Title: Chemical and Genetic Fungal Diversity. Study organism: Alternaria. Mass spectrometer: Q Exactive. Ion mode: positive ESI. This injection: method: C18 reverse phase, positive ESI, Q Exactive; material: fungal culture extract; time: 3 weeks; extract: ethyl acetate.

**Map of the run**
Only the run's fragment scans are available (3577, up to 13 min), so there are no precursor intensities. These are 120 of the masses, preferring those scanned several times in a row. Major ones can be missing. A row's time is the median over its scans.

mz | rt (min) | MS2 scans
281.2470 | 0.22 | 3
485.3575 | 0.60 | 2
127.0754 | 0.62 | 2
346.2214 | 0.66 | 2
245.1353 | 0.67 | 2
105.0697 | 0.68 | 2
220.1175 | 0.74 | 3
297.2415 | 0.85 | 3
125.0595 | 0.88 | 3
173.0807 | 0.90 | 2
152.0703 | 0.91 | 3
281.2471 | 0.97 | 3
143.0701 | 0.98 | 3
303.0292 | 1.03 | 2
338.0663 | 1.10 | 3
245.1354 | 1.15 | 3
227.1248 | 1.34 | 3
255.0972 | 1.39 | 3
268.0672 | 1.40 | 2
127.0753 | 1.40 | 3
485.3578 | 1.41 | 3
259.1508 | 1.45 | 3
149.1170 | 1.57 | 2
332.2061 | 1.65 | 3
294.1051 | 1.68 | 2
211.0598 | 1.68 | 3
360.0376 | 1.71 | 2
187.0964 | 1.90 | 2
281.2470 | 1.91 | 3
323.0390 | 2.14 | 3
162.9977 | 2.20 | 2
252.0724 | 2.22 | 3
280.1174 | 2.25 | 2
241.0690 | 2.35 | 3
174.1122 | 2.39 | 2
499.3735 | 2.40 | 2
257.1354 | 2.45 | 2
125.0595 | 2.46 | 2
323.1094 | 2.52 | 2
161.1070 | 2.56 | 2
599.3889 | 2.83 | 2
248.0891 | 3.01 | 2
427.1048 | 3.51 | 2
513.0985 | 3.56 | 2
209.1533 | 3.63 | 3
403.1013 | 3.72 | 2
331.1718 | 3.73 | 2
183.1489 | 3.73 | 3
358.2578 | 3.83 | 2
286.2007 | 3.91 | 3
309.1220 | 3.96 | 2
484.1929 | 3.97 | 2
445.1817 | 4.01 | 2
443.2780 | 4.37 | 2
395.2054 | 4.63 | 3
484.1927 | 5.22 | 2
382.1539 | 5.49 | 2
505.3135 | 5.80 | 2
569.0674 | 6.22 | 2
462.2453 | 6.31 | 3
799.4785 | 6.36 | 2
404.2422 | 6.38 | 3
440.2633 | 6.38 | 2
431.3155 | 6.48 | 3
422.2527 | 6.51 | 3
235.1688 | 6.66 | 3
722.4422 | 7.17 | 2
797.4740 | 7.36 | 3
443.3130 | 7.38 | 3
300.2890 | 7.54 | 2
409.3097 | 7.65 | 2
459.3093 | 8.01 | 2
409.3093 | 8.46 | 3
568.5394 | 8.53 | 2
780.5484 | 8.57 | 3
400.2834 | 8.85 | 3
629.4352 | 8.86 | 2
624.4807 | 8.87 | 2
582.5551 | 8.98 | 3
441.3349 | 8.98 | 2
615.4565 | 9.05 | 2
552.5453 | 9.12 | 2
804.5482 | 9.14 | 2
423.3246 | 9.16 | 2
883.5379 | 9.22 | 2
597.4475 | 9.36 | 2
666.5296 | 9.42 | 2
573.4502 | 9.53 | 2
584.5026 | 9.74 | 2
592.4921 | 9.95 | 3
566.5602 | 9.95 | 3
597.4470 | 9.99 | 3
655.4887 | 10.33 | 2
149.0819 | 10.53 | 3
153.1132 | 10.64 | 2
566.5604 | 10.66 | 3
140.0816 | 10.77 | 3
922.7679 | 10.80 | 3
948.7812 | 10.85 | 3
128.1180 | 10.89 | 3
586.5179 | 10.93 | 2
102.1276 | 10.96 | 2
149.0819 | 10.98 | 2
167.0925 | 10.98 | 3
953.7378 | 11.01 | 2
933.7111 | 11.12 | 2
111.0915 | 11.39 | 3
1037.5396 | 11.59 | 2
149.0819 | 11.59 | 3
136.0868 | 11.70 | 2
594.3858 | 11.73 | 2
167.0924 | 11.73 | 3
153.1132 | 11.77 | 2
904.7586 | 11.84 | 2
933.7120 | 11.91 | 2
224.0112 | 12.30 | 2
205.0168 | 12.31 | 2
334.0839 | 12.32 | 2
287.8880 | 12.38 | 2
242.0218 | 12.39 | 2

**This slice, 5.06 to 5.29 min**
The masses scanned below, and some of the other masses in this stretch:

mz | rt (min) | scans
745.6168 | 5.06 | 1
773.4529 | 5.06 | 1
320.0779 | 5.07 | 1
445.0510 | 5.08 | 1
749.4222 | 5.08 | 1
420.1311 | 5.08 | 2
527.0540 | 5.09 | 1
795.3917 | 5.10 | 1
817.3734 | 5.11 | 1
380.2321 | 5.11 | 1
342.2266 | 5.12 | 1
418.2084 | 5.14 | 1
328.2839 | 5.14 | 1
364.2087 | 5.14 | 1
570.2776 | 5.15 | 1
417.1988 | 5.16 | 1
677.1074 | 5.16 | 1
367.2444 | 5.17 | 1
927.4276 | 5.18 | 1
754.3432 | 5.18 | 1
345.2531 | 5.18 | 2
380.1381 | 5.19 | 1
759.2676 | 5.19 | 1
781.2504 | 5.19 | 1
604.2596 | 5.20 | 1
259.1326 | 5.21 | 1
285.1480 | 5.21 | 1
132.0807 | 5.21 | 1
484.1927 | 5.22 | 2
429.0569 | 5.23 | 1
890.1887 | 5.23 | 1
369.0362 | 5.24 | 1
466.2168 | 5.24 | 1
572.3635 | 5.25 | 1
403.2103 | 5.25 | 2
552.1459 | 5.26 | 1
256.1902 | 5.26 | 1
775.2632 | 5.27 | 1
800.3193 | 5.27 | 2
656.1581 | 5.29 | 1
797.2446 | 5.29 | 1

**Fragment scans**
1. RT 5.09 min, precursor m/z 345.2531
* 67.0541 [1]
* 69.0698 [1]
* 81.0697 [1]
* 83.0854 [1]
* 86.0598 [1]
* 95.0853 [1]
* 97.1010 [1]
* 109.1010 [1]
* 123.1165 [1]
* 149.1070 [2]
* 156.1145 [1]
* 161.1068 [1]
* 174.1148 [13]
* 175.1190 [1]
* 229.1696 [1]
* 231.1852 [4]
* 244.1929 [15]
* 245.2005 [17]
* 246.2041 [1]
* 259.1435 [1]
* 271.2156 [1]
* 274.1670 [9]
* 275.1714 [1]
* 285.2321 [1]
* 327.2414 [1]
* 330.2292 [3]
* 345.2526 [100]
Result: Ion C21H33N2O2+, likely [M+H]+ of C21H32N2O2; structure open. Estimated probability 0.75.
Peak formulas, by exact mass: m/z 83.0854 C6H11+ | m/z 95.0853 C7H11+ | m/z 97.1010 C7H13+ | m/z 109.1010 C8H13+ | m/z 123.1165 C9H15+ | m/z 149.1070 C9H13N2+ | m/z 161.1068 C10H13N2+ | m/z 174.1148 C11H14N2+• | m/z 229.1696 C15H21N2+ | m/z 231.1852 C15H23N2+ | m/z 244.1929 C16H24N2+• | m/z 245.2005 C16H25N2+ | m/z 259.1435 C15H19N2O2+ (C6H14 lost) | m/z 271.2156 C18H27N2+ (C3H6O2 lost) | m/z 274.1670 C16H22N2O2+• | m/z 327.2414 C21H31N2O+ (H2O lost) | m/z 330.2292 C20H30N2O2+• | m/z 345.2526 C21H33N2O2+ (precursor)

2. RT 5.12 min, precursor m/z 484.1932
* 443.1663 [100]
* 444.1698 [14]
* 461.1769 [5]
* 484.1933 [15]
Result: Ranked ion formulas (unconfirmed): C24H31NNaO8+, score 0.37; C30H30NO3S+, score 0.14.

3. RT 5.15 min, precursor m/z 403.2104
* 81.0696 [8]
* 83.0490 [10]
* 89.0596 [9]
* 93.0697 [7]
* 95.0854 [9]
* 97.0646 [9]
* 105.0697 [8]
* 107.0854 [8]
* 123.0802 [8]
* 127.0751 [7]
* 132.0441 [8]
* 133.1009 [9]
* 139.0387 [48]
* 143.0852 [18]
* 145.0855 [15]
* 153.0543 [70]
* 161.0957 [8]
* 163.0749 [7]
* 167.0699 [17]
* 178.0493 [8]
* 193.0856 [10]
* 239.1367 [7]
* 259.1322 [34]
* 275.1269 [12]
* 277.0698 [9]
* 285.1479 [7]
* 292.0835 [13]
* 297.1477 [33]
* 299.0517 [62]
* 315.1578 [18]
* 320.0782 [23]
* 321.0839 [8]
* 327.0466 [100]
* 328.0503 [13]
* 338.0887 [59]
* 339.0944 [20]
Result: The ion is C23H31O6+.

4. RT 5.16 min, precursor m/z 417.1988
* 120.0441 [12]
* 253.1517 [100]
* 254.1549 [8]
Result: Ion formula probably C20H30N2NaO6+. Estimated probability 0.74.
Peak formulas, by exact mass: m/z 120.0441 C7H6NO+ | m/z 253.1517 C11H22N2NaO3+

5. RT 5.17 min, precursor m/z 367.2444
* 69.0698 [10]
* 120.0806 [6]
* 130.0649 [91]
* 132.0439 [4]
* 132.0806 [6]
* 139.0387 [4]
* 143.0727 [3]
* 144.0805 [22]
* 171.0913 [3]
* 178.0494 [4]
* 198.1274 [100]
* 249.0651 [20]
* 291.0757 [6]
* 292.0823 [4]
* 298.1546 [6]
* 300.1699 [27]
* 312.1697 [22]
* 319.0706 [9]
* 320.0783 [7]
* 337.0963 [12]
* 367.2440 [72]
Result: Ion formula probably C19H36NaO5+. Another ion of the same compound would help confirm this. Much of the strong signal is not assigned to this ion.

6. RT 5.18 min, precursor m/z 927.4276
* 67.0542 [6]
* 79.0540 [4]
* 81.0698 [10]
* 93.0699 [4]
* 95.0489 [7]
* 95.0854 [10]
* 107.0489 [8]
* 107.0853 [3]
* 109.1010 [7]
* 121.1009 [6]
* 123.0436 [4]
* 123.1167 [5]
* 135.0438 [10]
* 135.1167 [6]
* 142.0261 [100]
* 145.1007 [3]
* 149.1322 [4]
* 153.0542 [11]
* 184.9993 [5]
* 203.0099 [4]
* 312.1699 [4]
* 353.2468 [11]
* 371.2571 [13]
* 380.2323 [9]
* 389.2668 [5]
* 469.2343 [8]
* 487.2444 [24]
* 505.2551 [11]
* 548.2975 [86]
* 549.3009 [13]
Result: Low-mass fragments fit 153.0542 C8H9O3+, 135.1167 C10H15+, 123.1167 C9H15+, 121.1009 C9H13+, 109.1010 C8H13+, 107.0489 C7H7O+, 95.0854 C7H11+, 95.0489 C6H7O+, 81.0698 C6H9+, 67.0542 C5H7+.

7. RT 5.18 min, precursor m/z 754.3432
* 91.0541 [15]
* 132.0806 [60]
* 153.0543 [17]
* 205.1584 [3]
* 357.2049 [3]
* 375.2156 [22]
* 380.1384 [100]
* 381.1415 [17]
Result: Low-mass fragments fit 153.0543 C8H9O3+, 132.0806 C9H10N+, 91.0541 C7H7+. Often a marker: 91.0541 (benzyl or tropylium); isomers are possible.

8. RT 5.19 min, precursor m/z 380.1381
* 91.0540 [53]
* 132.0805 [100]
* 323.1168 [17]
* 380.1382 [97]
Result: [M+H]+ of C24H17N3O2, probably Benzomalvin B, CN1C(=O)c2ccccc2-n2c(nc3ccccc3c2=O)C1=Cc1ccccc1. Estimated probability 0.73. Likely class: Pyrimidodiazepines.
Structure candidates for C24H17N3O2 [M+H]+, most likely first: Benzomalvin B, CN1C(=O)c2ccccc2-n2c(nc3ccccc3c2=O)C1=Cc1ccccc1, p=73% | none of these, p=27%
Peak formulas, by exact mass: m/z 91.0540 C7H7+ benzyl/tropylium | m/z 132.0805 C9H10N+ | m/z 323.1168 C22H15N2O+ (C2H3NO lost) | m/z 380.1382 C24H18N3O2+ (precursor)

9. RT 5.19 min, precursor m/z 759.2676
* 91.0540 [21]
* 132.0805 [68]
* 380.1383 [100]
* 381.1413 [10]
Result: Tentatively Benzomalvin B, CN1C(=O)c2ccccc2-n2c(nc3ccccc3c2=O)C1=Cc1ccccc1 (C24H17N3O2, [2M+H]+). Another ion of the same compound would help confirm this. Estimated probability 0.65.
Peak formulas, by exact mass: m/z 91.0540 C7H7+ | m/z 132.0805 C9H10N+ | m/z 380.1383 C24H18N3O2+

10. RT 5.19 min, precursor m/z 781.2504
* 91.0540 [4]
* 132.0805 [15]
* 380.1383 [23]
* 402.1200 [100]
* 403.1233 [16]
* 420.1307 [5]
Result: Elutes with scan 9, and together they fit one molecule, C24H17N3O2, as [2M+H]+ there and [2M+Na]+ here. Tentatively Benzomalvin B, CN1C(=O)c2ccccc2-n2c(nc3ccccc3c2=O)C1=Cc1ccccc1 (C24H17N3O2, [2M+Na]+). Another ion of the same compound would help confirm this. Estimated probability 0.65.
Peak formulas, by exact mass: m/z 132.0805 C9H10N+ | m/z 380.1383 C24H18N3O2+ | m/z 420.1307 C24H19N3NaO3+

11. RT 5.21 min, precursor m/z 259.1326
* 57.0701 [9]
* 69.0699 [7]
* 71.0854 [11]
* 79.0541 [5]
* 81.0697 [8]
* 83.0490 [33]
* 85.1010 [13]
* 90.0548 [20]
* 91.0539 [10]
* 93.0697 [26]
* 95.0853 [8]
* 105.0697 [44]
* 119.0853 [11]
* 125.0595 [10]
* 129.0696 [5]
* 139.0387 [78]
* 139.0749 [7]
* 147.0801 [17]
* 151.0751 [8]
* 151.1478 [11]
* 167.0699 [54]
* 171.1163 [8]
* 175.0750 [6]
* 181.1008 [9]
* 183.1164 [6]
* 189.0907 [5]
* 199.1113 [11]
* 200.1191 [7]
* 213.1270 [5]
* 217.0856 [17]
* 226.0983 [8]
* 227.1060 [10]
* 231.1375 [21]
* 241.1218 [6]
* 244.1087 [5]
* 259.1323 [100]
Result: The ion is C16H19O3+. Estimated probability 1.00.
Peak formulas, by exact mass: m/z 57.0701 C4H9+ | m/z 69.0699 C5H9+ | m/z 71.0854 C5H11+ | m/z 79.0541 C6H7+ | m/z 81.0697 C6H9+ | m/z 83.0490 C5H7O+ | m/z 85.1010 C6H13+ | m/z 91.0539 C7H7+ | m/z 93.0697 C7H9+ | m/z 95.0853 C7H11+ | m/z 105.0697 C8H9+ | m/z 119.0853 C9H11+ | m/z 125.0595 C7H9O2+ | m/z 129.0696 C10H9+ | m/z 139.0387 C7H7O3+ | m/z 139.0749 C8H11O2+ | m/z 147.0801 C10H11O+ | m/z 151.0751 C9H11O2+ | m/z 167.0699 C9H11O3+ (C7H8 lost) | m/z 171.1163 C13H15+ (C3H4O3 lost) | m/z 175.0750 C11H11O2+ (C5H8O lost) | m/z 181.1008 C14H13+ (C2H6O3 lost) | m/z 183.1164 C14H15+ (C2H4O3 lost) | m/z 189.0907 C12H13O2+ (C4H6O lost) | m/z 199.1113 C14H15O+ (C2H4O2 lost) | m/z 213.1270 C15H17O+ (CH2O2 lost) | m/z 217.0856 C13H13O3+ (C3H6 lost) | m/z 227.1060 C15H15O2+ (CH4O lost) | m/z 231.1375 C15H19O2+ (CO lost) | m/z 241.1218 C16H17O2+ (H2O lost) | m/z 259.1323 C16H19O3+ (precursor)

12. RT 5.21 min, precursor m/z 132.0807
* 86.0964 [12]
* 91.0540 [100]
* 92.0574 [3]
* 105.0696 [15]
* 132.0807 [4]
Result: The ion is C9H10N+. Estimated probability 1.00.
Peak formulas, by exact mass: m/z 91.0540 C7H7+ (C2H3N lost) | m/z 105.0696 C8H9+ (HCN lost) | m/z 132.0807 C9H10N+ (precursor)

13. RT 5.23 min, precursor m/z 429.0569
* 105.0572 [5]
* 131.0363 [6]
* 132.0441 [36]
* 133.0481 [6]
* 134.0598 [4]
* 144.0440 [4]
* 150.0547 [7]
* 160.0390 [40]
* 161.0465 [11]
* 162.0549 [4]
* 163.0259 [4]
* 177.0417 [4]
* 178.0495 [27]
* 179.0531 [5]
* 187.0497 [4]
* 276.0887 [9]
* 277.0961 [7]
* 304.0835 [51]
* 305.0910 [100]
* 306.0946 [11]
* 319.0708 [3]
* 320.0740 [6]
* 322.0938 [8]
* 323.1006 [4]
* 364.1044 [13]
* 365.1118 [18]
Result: Ranked ion formulas (unconfirmed): C20H17N2O5S2+, score 0.20.

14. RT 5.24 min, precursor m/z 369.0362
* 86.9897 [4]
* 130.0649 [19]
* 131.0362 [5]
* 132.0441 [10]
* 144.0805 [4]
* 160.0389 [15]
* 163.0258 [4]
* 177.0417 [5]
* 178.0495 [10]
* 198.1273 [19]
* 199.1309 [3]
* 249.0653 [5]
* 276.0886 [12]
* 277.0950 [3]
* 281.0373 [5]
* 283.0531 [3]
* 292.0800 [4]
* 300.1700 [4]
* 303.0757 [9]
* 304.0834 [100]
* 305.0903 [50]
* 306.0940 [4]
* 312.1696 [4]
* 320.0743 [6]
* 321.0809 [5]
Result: Ion formula probably C20H10NaO6+. Another ion of the same compound would help confirm this. Much of the strong signal is not assigned to this ion.

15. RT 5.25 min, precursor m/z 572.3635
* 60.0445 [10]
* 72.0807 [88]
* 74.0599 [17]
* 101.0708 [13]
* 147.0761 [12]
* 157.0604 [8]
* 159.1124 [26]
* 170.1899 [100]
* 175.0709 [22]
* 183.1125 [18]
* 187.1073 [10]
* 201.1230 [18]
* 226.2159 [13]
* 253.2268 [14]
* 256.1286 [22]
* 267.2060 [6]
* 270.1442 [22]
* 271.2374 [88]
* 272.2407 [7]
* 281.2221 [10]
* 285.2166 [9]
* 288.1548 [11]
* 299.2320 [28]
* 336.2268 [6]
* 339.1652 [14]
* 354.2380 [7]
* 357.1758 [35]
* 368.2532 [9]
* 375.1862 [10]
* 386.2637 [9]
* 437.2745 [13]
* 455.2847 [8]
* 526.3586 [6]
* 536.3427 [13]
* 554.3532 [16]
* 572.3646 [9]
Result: Ion C27H50N5O8+, likely [M+H]+ of C27H49N5O8; structure open. Estimated probability 0.96.
Peak formulas, by exact mass: m/z 60.0445 C2H6NO+ | m/z 72.0807 C4H10N+ | m/z 74.0599 C3H8NO+ | m/z 101.0708 C4H9N2O+ | m/z 147.0761 C5H11N2O3+ | m/z 157.0604 C6H9N2O3+ | m/z 159.1124 C7H15N2O2+ | m/z 170.1899 C11H24N+ | m/z 175.0709 C6H11N2O4+ | m/z 183.1125 C9H15N2O2+ | m/z 187.1073 C8H15N2O3+ | m/z 201.1230 C9H17N2O3+ | m/z 226.2159 C14H28NO+ | m/z 253.2268 C15H29N2O+ | m/z 256.1286 C11H18N3O4+ | m/z 267.2060 C15H27N2O2+ | m/z 270.1442 C12H20N3O4+ | m/z 271.2374 C15H31N2O2+ | m/z 281.2221 C16H29N2O2+ | m/z 285.2166 C15H29N2O3+ | m/z 288.1548 C12H22N3O5+ | m/z 299.2320 C16H31N2O3+ | m/z 336.2268 C18H30N3O3+ | m/z 339.1652 C15H23N4O5+ | m/z 354.2380 C18H32N3O4+ | m/z 357.1758 C15H25N4O6+ | m/z 368.2532 C19H34N3O4+ | m/z 375.1862 C15H27N4O7+ | m/z 386.2637 C19H36N3O5+ | m/z 437.2745 C22H37N4O5+ | m/z 455.2847 C22H39N4O6+ | m/z 526.3586 C26H48N5O6+ (CH2O2 lost) | m/z 536.3427 C27H46N5O6+ (2 H2O lost) | m/z 554.3532 C27H48N5O7+ (H2O lost) | m/z 572.3646 C27H50N5O8+ (precursor)

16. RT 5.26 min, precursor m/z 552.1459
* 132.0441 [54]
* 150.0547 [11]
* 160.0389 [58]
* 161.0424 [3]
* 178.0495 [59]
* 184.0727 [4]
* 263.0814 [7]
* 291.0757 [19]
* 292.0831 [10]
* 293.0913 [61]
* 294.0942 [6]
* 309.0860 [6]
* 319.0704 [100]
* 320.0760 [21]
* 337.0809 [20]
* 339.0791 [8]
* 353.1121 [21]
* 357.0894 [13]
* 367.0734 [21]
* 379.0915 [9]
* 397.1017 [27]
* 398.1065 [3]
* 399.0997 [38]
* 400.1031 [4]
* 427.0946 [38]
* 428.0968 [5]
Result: [M+NH4]+ of C24H26N2O8S2; a weak lead is LL-S 88beta, CSC12CC3=COC=CC(OC(C)=O)C3N1C(=O)C1(SC)CC3=COC=CC(OC(C)=O)C3N1C2=O or something close to it. Estimated probability 0.51. Likely class: Carboxylic acids and derivatives.
Structure candidates for C24H26N2O8S2 [M+NH4]+, most likely first: LL-S 88beta, CSC12CC3=COC=CC(OC(C)=O)C3N1C(=O)C1(SC)CC3=COC=CC(OC(C)=O)C3N1C2=O, p=26% | CSC12CC3C(=O)C=CC(OC(C)=O)C3N1C(=O)C1(SC)CC3C(=O)C=CC(OC(C)=O)C3N1C2=O, p=6% | none of these, p=68%
Peak formulas, by exact mass: m/z 132.0441 C8H6NO+ | m/z 150.0547 C8H8NO2+ | m/z 160.0389 C9H6NO2+ | m/z 178.0495 C9H8NO3+ | m/z 263.0814 C16H11N2O2+ | m/z 291.0757 C17H11N2O3+ | m/z 293.0913 C17H13N2O3+ | m/z 309.0860 C17H13N2O4+ | m/z 319.0704 C12H17NO7S+• | m/z 339.0791 C18H15N2O3S+ | m/z 357.0894 C18H17N2O4S+ | m/z 367.0734 C19H15N2O4S+ | m/z 379.0915 C21H19N2OS2+ | m/z 399.0997 C20H19N2O5S+ | m/z 427.0946 C21H19N2O6S+

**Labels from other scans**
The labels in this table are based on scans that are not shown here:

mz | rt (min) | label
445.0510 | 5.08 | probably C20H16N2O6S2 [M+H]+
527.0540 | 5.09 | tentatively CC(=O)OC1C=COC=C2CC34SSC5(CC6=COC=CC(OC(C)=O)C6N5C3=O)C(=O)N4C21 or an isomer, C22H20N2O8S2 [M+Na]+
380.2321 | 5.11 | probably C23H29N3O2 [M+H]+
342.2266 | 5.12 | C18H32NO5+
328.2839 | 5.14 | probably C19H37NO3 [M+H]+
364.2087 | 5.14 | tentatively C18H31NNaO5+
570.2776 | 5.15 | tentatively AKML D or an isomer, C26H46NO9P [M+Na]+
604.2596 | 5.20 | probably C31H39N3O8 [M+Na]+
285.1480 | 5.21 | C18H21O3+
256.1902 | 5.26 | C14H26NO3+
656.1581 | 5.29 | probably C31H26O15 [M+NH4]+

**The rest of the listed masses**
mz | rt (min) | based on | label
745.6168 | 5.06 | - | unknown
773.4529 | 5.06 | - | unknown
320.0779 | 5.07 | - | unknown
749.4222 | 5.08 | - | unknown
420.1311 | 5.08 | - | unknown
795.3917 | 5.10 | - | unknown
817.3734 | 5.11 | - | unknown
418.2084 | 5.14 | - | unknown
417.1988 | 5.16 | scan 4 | tentatively C20H30N2NaO6+
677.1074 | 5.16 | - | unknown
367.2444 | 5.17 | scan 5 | tentatively C19H36NaO5+ (the spectrum may be mixed)
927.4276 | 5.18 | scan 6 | unknown
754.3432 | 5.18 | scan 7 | unknown
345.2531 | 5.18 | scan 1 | probably C21H32N2O2 [M+H]+
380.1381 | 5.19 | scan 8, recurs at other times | likely Benzomalvin B, C24H17N3O2 [M+H]+ (perhaps background, or a peak's tail)
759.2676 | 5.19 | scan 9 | tentatively Benzomalvin B, C24H17N3O2 [2M+H]+
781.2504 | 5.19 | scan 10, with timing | probably [2M+Na]+ of the molecule that gives 759.2676 (tentatively Benzomalvin B)
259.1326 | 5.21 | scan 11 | C16H19O3+
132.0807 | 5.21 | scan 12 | C9H10N+
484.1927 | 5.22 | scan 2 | unknown
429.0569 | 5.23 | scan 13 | unknown
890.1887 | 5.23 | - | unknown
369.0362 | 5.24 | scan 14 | tentatively C20H10NaO6+ (the spectrum may be mixed)
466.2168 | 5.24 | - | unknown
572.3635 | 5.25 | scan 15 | probably C27H49N5O8 [M+H]+
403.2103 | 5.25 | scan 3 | probably C23H31O6+
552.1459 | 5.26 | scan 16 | tentatively LL-S 88beta or an isomer, C24H26N2O8S2 [M+NH4]+
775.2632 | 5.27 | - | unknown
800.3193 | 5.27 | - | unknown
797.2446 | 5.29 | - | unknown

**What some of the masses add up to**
- At 5.19 min, 2 masses probably come from one molecule, tentatively Benzomalvin B (C24H17N3O2): 759.2676 [2M+H]+ and 781.2504 [2M+Na]+.